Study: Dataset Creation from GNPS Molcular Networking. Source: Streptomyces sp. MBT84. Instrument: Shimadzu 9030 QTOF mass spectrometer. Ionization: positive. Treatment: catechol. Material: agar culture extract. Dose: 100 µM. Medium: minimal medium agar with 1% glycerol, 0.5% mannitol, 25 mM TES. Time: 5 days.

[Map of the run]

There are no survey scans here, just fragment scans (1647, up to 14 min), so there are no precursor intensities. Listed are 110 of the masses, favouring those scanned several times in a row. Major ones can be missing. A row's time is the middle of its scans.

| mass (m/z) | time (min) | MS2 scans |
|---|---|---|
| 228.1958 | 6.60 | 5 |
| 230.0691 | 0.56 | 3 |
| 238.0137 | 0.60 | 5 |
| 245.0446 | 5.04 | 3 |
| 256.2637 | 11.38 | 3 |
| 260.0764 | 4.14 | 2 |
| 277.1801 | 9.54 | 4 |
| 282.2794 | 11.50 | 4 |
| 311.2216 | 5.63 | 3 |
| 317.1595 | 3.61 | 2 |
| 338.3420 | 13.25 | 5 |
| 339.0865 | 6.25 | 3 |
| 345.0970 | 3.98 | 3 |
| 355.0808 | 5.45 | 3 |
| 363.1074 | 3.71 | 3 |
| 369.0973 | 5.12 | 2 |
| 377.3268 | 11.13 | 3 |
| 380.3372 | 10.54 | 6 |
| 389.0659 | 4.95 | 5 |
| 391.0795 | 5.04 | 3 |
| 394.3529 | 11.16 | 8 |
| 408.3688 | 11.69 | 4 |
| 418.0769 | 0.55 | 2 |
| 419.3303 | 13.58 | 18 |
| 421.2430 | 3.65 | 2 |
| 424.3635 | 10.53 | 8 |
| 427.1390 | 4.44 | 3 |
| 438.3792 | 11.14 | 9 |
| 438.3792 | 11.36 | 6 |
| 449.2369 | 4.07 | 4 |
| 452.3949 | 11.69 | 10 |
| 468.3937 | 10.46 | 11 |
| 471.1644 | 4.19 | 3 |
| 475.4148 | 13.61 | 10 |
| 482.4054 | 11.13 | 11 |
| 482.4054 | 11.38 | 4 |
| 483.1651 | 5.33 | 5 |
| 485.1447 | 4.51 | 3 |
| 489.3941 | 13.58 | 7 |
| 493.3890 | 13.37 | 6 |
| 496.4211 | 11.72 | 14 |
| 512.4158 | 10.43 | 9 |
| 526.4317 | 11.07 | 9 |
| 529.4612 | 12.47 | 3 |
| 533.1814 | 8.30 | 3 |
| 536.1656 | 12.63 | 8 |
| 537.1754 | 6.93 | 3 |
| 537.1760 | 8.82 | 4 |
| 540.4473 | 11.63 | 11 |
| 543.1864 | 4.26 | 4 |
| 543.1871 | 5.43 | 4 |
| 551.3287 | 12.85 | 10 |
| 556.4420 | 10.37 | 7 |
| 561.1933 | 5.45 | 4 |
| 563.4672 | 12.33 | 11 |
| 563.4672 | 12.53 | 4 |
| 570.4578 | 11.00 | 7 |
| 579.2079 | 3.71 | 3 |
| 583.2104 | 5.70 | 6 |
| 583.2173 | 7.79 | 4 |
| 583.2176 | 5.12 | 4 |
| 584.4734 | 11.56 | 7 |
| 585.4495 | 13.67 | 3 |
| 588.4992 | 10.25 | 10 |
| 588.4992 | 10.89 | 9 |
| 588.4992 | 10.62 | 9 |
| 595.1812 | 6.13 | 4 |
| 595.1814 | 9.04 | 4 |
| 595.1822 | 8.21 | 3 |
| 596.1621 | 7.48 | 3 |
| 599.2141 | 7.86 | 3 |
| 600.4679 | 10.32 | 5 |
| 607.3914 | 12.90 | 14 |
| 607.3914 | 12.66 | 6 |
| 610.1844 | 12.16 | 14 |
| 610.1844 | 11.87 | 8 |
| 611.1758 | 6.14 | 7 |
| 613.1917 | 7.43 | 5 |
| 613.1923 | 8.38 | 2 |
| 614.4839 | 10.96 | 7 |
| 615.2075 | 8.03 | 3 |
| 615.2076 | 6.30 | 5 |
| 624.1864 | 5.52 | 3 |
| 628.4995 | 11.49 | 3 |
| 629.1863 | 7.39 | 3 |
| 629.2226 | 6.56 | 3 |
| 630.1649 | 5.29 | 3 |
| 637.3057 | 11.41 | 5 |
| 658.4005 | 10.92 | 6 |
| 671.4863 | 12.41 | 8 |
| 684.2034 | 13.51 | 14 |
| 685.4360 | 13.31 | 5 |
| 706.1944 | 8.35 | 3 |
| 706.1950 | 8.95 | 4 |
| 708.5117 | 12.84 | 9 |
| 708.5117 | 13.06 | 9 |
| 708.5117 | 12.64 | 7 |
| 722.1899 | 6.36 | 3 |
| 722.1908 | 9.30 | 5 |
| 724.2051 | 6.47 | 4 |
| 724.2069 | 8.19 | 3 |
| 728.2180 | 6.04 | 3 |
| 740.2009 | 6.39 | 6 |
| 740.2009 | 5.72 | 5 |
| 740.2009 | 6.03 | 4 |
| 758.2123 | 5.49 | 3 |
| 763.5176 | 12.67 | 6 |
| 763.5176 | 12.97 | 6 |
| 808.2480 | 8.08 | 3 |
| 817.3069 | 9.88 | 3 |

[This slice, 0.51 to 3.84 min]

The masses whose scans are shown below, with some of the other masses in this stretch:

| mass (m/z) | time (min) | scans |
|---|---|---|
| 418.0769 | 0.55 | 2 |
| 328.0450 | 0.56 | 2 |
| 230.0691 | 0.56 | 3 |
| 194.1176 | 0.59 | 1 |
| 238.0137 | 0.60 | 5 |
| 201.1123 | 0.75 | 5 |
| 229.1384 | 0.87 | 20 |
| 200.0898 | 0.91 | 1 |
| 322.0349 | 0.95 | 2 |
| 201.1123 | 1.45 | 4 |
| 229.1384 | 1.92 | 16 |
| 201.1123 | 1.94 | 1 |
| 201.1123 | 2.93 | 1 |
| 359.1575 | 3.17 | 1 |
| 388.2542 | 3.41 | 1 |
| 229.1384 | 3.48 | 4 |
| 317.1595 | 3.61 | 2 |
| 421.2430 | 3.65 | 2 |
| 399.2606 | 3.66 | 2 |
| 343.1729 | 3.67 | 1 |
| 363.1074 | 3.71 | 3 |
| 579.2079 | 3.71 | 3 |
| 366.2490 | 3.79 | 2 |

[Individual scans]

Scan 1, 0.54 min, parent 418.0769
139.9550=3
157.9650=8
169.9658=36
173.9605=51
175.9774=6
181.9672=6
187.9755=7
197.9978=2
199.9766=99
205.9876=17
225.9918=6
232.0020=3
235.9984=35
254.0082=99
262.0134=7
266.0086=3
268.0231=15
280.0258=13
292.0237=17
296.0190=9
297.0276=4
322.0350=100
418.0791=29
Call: Likely iron adduct ion: FeC12H26O12+. Estimated probability 0.80.

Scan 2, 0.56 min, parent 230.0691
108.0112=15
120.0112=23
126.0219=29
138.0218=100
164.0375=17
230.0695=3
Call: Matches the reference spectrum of TES. Formula C6H15NO6S, ion [M+H]+, structure OCC(CO)(CO)NCCS(=O)(=O)O. Compound class: Organic sulfonic acids and derivatives.
Peaks: 108.0112 C2H6NO2S+; 120.0112 C3H6NO2S+; 126.0219 C2H8NO3S+; 138.0218 C3H8NO3S+ (loss of C3H8O3); 164.0375 C5H10NO3S+; 230.0695 C6H16NO6S+ (precursor)

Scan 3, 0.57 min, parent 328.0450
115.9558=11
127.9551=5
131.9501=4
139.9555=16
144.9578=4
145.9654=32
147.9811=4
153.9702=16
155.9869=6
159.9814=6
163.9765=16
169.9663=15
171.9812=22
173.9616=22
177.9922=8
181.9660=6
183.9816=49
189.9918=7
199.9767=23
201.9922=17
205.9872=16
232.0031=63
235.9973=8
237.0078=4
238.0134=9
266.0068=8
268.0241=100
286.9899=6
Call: Likely inorganic or metal-containing ion. Estimated probability 0.80.

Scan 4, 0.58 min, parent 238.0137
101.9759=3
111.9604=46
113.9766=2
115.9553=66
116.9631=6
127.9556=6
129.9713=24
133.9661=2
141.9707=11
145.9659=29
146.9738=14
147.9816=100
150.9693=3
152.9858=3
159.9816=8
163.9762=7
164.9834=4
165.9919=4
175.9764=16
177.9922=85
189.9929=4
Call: Likely inorganic or metal-containing ion. Estimated probability 0.80.

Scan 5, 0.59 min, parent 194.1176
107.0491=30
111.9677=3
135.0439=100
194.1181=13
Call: Composition C11H16NO2+; not identified further. Estimated probability 0.99.
Peaks: 107.0491 C7H7O+ (loss of C4H9NO); 135.0439 C8H7O2+ (loss of C3H9N); 194.1181 C11H16NO2+ (precursor)

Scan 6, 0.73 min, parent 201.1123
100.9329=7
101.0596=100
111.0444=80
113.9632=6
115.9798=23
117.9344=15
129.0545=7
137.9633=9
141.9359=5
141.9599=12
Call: Composition C10H17O4+; not identified further. A better scan would help confirm this. Estimated probability 0.97.
Peaks: 101.0596 C5H9O2+; 111.0444 C6H7O2+ (loss of C4H10O2); 129.0545 C6H9O3+ (loss of C4H8O)

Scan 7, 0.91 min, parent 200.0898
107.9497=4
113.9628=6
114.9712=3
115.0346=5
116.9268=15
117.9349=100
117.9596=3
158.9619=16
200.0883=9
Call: Likely inorganic or metal-containing ion. Estimated probability 0.80.

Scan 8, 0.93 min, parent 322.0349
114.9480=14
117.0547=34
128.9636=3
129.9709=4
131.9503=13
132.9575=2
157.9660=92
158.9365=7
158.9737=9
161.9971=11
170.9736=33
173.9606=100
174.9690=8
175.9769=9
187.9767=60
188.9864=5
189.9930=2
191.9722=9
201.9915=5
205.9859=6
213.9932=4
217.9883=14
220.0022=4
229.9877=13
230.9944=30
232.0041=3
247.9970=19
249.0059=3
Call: Likely inorganic or metal-containing ion. Estimated probability 0.80.

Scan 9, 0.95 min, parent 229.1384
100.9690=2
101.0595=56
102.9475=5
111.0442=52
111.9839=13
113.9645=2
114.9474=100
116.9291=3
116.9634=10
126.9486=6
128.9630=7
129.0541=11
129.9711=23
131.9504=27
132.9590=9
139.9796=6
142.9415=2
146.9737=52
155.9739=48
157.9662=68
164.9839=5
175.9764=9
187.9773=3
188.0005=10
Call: Not annotated.

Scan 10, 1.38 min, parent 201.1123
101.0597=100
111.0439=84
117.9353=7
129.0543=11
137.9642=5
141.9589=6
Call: Composition C10H17O4+; not identified further. Estimated probability 1.00.
Peaks: 101.0597 C5H9O2+; 111.0439 C6H7O2+ (loss of C4H10O2); 129.0543 C6H9O3+ (loss of C4H8O)

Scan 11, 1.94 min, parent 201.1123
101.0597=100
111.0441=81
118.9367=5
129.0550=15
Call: Composition C10H17O4+; not identified further. Estimated probability 1.00.
Peaks: 101.0597 C5H9O2+; 111.0441 C6H7O2+ (loss of C4H10O2); 129.0550 C6H9O3+ (loss of C4H8O)

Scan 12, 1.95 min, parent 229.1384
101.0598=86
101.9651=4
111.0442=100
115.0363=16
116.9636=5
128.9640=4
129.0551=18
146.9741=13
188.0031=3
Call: No annotation.

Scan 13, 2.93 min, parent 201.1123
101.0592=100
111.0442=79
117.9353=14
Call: Composition C10H17O4+; not identified further. Estimated probability 0.99.
Peaks: 101.0592 C5H9O2+; 111.0442 C6H7O2+ (loss of C4H10O2)

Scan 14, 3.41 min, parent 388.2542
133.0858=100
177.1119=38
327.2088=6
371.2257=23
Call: Best structure, with high confidence: Octaethylene glycol, OCCOCCOCCOCCOCCOCCOCCOCCO (C16H34O9, [M+NH4]+). Estimated probability 0.91. Likely class: Organooxygen compounds.
Candidates for C16H34O9 [M+NH4]+, with the chance of each: 0.91 Octaethylene glycol, OCCOCCOCCOCCOCCOCCOCCOCCO; 0.09 none of these
Peaks: 133.0858 C6H13O3+; 177.1119 C8H17O4+; 371.2257 C16H35O9+ (loss of NH3)

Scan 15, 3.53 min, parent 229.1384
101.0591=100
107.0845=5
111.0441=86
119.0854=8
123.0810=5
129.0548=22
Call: Fragments with one fitting formula: 123.0810 C8H11O+.

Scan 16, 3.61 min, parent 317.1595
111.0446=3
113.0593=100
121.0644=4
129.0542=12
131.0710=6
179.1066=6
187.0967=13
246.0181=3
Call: Composition C15H25O7+; not identified further. Estimated probability 0.99.
Peaks: 113.0593 C6H9O2+; 129.0542 C6H9O3+; 131.0710 C6H11O3+; 179.1066 C11H15O2+; 187.0967 C9H15O4+

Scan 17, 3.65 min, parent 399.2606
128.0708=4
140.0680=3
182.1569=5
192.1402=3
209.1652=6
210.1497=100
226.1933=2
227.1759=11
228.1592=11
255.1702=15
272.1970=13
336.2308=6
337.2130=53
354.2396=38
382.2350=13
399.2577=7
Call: Likely formula C19H34N4O5 ([M+H]+, ion C19H35N4O5+). Estimated probability 0.88. Likely class: Carboxylic acids and derivatives.
Peaks: 128.0708 C6H10NO2+; 209.1652 C12H21N2O+; 227.1759 C12H23N2O2+; 228.1592 C12H22NO3+; 255.1702 C13H23N2O3+; 272.1970 C13H26N3O3+; 337.2130 C18H29N2O4+ (loss of CH6N2O); 354.2396 C18H32N3O4+ (loss of CH3NO); 382.2350 C19H32N3O5+ (loss of NH3); 399.2577 C19H35N4O5+ (precursor)

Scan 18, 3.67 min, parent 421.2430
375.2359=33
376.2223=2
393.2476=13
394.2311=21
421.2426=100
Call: Appears at about the same time as scan 17, and together they fit one molecule, C19H34N4O5, as [M+H]+ there and [M+Na]+ here. The ion is then C19H34N4NaO5+.
Peaks: 375.2359 C18H32N4NaO3+ (loss of CH2O2); 393.2476 C18H34N4NaO4+ (loss of CO); 394.2311 C18H33N3NaO5+ (loss of HCN); 421.2426 C19H34N4NaO5+ (precursor)

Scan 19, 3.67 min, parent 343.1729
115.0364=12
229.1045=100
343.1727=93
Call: Best ion formula, uncertain: C15H28NaO7+. Estimated probability 0.67.
Peaks: 115.0364 C3H8NaO3+; 229.1045 C9H18NaO5+; 343.1727 C15H28NaO7+ (precursor)

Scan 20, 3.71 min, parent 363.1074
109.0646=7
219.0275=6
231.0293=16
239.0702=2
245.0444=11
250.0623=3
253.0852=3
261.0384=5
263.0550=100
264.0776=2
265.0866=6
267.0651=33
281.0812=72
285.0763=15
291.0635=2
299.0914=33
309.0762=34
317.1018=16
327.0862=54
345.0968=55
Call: Likely formula C18H18O8 ([M+H]+, ion C18H19O8+). Estimated probability 0.94.
Peaks: 109.0646 C7H9O+; 231.0293 C12H7O5+; 245.0444 C13H9O5+; 261.0384 C13H9O6+; 263.0550 C13H11O6+; 265.0866 C17H13O3+; 267.0651 C16H11O4+; 281.0812 C17H13O4+; 285.0763 C16H13O5+ (loss of C2H6O3); 299.0914 C17H15O5+ (loss of CH2O2 + H2O); 309.0762 C18H13O5+ (loss of 3 H2O); 317.1018 C17H17O6+ (loss of CH2O2); 327.0862 C18H15O6+ (loss of 2 H2O); 345.0968 C18H17O7+ (loss of H2O)

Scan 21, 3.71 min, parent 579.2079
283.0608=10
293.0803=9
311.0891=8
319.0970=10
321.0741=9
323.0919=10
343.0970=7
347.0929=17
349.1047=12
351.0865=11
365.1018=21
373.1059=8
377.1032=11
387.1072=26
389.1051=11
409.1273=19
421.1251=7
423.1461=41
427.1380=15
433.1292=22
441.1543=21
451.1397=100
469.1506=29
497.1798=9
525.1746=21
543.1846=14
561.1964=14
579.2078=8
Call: Losses from the precursor: H2O to 561.1964, 2 H2O to 543.1846, 3 H2O to 525.1746.

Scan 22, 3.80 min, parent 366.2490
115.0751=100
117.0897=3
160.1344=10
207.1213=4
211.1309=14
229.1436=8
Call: Likely formula C17H32O7 ([M+NH4]+, ion C17H36NO7+). Estimated probability 0.80.
Peaks: 115.0751 C6H11O2+

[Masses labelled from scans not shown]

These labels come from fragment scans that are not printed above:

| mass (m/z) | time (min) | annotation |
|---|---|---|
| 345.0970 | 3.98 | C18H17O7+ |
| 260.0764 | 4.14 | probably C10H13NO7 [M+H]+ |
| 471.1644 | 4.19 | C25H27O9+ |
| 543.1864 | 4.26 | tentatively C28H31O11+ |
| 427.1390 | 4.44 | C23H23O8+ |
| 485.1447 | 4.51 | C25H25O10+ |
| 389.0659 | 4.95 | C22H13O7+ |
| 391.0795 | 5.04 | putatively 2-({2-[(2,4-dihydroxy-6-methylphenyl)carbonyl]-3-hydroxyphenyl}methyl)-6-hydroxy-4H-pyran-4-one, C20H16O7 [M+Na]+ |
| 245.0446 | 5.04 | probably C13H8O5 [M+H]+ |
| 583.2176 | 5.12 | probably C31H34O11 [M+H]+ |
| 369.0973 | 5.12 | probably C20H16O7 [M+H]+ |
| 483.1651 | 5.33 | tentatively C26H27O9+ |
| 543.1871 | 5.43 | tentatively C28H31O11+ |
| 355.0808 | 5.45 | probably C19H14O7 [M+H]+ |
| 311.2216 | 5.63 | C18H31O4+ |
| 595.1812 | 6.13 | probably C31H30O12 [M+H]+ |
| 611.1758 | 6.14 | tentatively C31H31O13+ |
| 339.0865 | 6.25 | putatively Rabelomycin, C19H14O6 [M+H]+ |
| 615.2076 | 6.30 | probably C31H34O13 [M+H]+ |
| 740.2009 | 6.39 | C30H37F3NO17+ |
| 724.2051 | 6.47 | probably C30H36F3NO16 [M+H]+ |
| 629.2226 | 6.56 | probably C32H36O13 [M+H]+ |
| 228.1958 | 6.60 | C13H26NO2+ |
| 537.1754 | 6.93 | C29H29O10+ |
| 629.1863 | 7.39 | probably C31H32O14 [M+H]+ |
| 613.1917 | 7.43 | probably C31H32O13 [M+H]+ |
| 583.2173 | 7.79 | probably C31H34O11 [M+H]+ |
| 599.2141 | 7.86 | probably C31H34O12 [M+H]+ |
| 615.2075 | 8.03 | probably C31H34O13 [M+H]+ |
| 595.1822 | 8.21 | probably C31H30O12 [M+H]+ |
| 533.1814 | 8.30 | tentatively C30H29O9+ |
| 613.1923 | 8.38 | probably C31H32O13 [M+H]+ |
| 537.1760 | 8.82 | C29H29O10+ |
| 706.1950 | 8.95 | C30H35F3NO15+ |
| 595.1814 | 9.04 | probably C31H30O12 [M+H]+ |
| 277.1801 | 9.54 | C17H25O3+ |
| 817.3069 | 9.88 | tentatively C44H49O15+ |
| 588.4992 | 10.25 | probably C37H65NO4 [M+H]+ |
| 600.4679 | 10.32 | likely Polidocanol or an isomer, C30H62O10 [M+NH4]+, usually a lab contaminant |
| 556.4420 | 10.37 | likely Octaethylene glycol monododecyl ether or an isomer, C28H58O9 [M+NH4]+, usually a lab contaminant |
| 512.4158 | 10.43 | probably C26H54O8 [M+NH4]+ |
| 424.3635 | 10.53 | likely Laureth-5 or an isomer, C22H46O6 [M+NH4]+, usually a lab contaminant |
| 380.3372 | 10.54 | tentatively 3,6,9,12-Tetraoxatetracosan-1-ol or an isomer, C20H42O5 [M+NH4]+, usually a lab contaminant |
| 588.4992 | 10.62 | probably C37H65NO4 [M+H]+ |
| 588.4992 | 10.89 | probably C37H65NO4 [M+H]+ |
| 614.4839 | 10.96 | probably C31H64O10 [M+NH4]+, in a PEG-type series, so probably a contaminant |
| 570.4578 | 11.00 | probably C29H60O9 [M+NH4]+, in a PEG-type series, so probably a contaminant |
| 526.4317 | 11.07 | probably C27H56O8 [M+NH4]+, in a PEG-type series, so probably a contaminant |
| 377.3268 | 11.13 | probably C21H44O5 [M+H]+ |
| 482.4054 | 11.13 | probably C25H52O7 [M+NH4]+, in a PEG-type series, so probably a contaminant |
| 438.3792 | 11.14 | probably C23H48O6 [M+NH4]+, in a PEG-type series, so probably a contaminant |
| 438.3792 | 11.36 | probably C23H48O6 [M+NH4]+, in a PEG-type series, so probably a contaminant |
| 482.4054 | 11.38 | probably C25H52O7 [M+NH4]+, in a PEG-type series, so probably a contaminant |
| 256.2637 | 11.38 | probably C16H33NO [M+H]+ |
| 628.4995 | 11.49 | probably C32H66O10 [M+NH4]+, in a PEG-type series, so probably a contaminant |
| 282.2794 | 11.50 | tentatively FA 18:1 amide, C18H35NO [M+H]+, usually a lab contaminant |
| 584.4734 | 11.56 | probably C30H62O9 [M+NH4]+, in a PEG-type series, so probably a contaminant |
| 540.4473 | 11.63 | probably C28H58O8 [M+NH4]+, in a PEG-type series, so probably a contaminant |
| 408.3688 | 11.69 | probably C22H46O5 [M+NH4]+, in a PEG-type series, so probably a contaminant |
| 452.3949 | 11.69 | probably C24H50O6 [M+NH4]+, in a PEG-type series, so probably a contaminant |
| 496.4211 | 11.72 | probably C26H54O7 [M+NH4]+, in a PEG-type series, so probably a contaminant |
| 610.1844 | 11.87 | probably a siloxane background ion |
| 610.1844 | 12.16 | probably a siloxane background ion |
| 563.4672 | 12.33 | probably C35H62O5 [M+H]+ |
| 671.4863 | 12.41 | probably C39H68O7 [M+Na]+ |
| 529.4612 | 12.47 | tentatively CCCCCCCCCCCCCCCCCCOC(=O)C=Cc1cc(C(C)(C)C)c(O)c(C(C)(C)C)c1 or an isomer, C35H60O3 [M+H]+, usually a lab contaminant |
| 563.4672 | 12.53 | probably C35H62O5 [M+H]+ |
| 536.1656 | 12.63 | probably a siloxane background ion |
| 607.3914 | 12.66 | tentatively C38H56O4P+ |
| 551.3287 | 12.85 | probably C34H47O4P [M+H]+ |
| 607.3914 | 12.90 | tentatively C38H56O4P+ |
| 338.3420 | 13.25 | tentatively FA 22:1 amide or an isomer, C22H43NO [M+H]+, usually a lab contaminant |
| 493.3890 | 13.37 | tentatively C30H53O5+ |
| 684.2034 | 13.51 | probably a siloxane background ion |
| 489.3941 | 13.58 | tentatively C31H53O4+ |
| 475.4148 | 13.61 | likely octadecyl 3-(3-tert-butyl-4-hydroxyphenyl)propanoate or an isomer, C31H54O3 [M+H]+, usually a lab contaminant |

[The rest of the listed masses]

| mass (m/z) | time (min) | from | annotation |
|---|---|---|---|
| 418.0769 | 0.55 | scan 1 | probably an iron adduct ion |
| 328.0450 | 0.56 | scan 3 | probably an inorganic or metal-containing ion |
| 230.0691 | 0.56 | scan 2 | putatively TES, C6H15NO6S [M+H]+, usually a lab contaminant |
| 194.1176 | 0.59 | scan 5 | C11H16NO2+ |
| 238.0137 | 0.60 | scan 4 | probably an inorganic or metal-containing ion |
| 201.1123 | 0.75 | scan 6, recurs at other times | probably C10H17O4+ (perhaps background, or a peak's tail) |
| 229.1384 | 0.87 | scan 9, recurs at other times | unknown (perhaps background, or a peak's tail) |
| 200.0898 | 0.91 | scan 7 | probably an inorganic or metal-containing ion |
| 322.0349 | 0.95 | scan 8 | probably an inorganic or metal-containing ion |
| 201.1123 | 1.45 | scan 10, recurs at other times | C10H17O4+ (perhaps background, or a peak's tail) |
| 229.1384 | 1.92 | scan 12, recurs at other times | unknown (perhaps background, or a peak's tail) |
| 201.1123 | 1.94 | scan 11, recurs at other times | C10H17O4+ (perhaps background, or a peak's tail) |
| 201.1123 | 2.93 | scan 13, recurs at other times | C10H17O4+ (perhaps background, or a peak's tail) |
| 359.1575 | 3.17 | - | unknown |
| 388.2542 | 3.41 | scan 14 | Octaethylene glycol, C16H34O9 [M+NH4]+, usually a lab contaminant |
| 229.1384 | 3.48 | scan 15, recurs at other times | unknown (perhaps background, or a peak's tail) |
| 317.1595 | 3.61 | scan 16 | C15H25O7+ |
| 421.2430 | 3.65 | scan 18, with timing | probably [M+Na]+ of the molecule that gives 399.2606 (C19H34N4O5) |
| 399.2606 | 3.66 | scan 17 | probably C19H34N4O5 [M+H]+ |
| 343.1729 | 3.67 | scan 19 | tentatively C15H28NaO7+ |
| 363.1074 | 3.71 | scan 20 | probably C18H18O8 [M+H]+ |
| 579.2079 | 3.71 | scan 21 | unknown |
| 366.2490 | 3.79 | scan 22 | probably C17H32O7 [M+NH4]+ |
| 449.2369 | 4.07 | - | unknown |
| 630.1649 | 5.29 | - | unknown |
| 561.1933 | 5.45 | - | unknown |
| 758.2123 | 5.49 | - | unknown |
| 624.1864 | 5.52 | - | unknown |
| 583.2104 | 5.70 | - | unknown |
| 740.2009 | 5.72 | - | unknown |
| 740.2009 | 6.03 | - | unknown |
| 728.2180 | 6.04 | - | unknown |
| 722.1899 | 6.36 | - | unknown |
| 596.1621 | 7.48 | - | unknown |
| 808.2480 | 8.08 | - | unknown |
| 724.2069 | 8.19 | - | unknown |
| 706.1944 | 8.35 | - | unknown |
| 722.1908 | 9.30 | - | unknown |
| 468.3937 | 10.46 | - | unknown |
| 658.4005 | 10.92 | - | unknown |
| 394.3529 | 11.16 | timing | probably [M+NH4]+ of the molecule that gives 377.3268 (C21H44O5) |
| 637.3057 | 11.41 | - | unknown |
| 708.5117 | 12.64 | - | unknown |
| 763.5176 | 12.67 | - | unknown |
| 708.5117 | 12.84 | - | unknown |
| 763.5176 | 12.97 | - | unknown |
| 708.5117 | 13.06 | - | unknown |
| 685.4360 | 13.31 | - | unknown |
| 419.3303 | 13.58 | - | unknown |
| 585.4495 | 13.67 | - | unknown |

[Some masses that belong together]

- At 3.66 min, 2 masses probably come from one molecule, C19H34N4O5: 399.2606 [M+H]+ and 421.2430 [M+Na]+.
- At 11.13 min, 2 masses probably come from one molecule, C21H44O5: 377.3268 [M+H]+ and 394.3529 [M+NH4]+.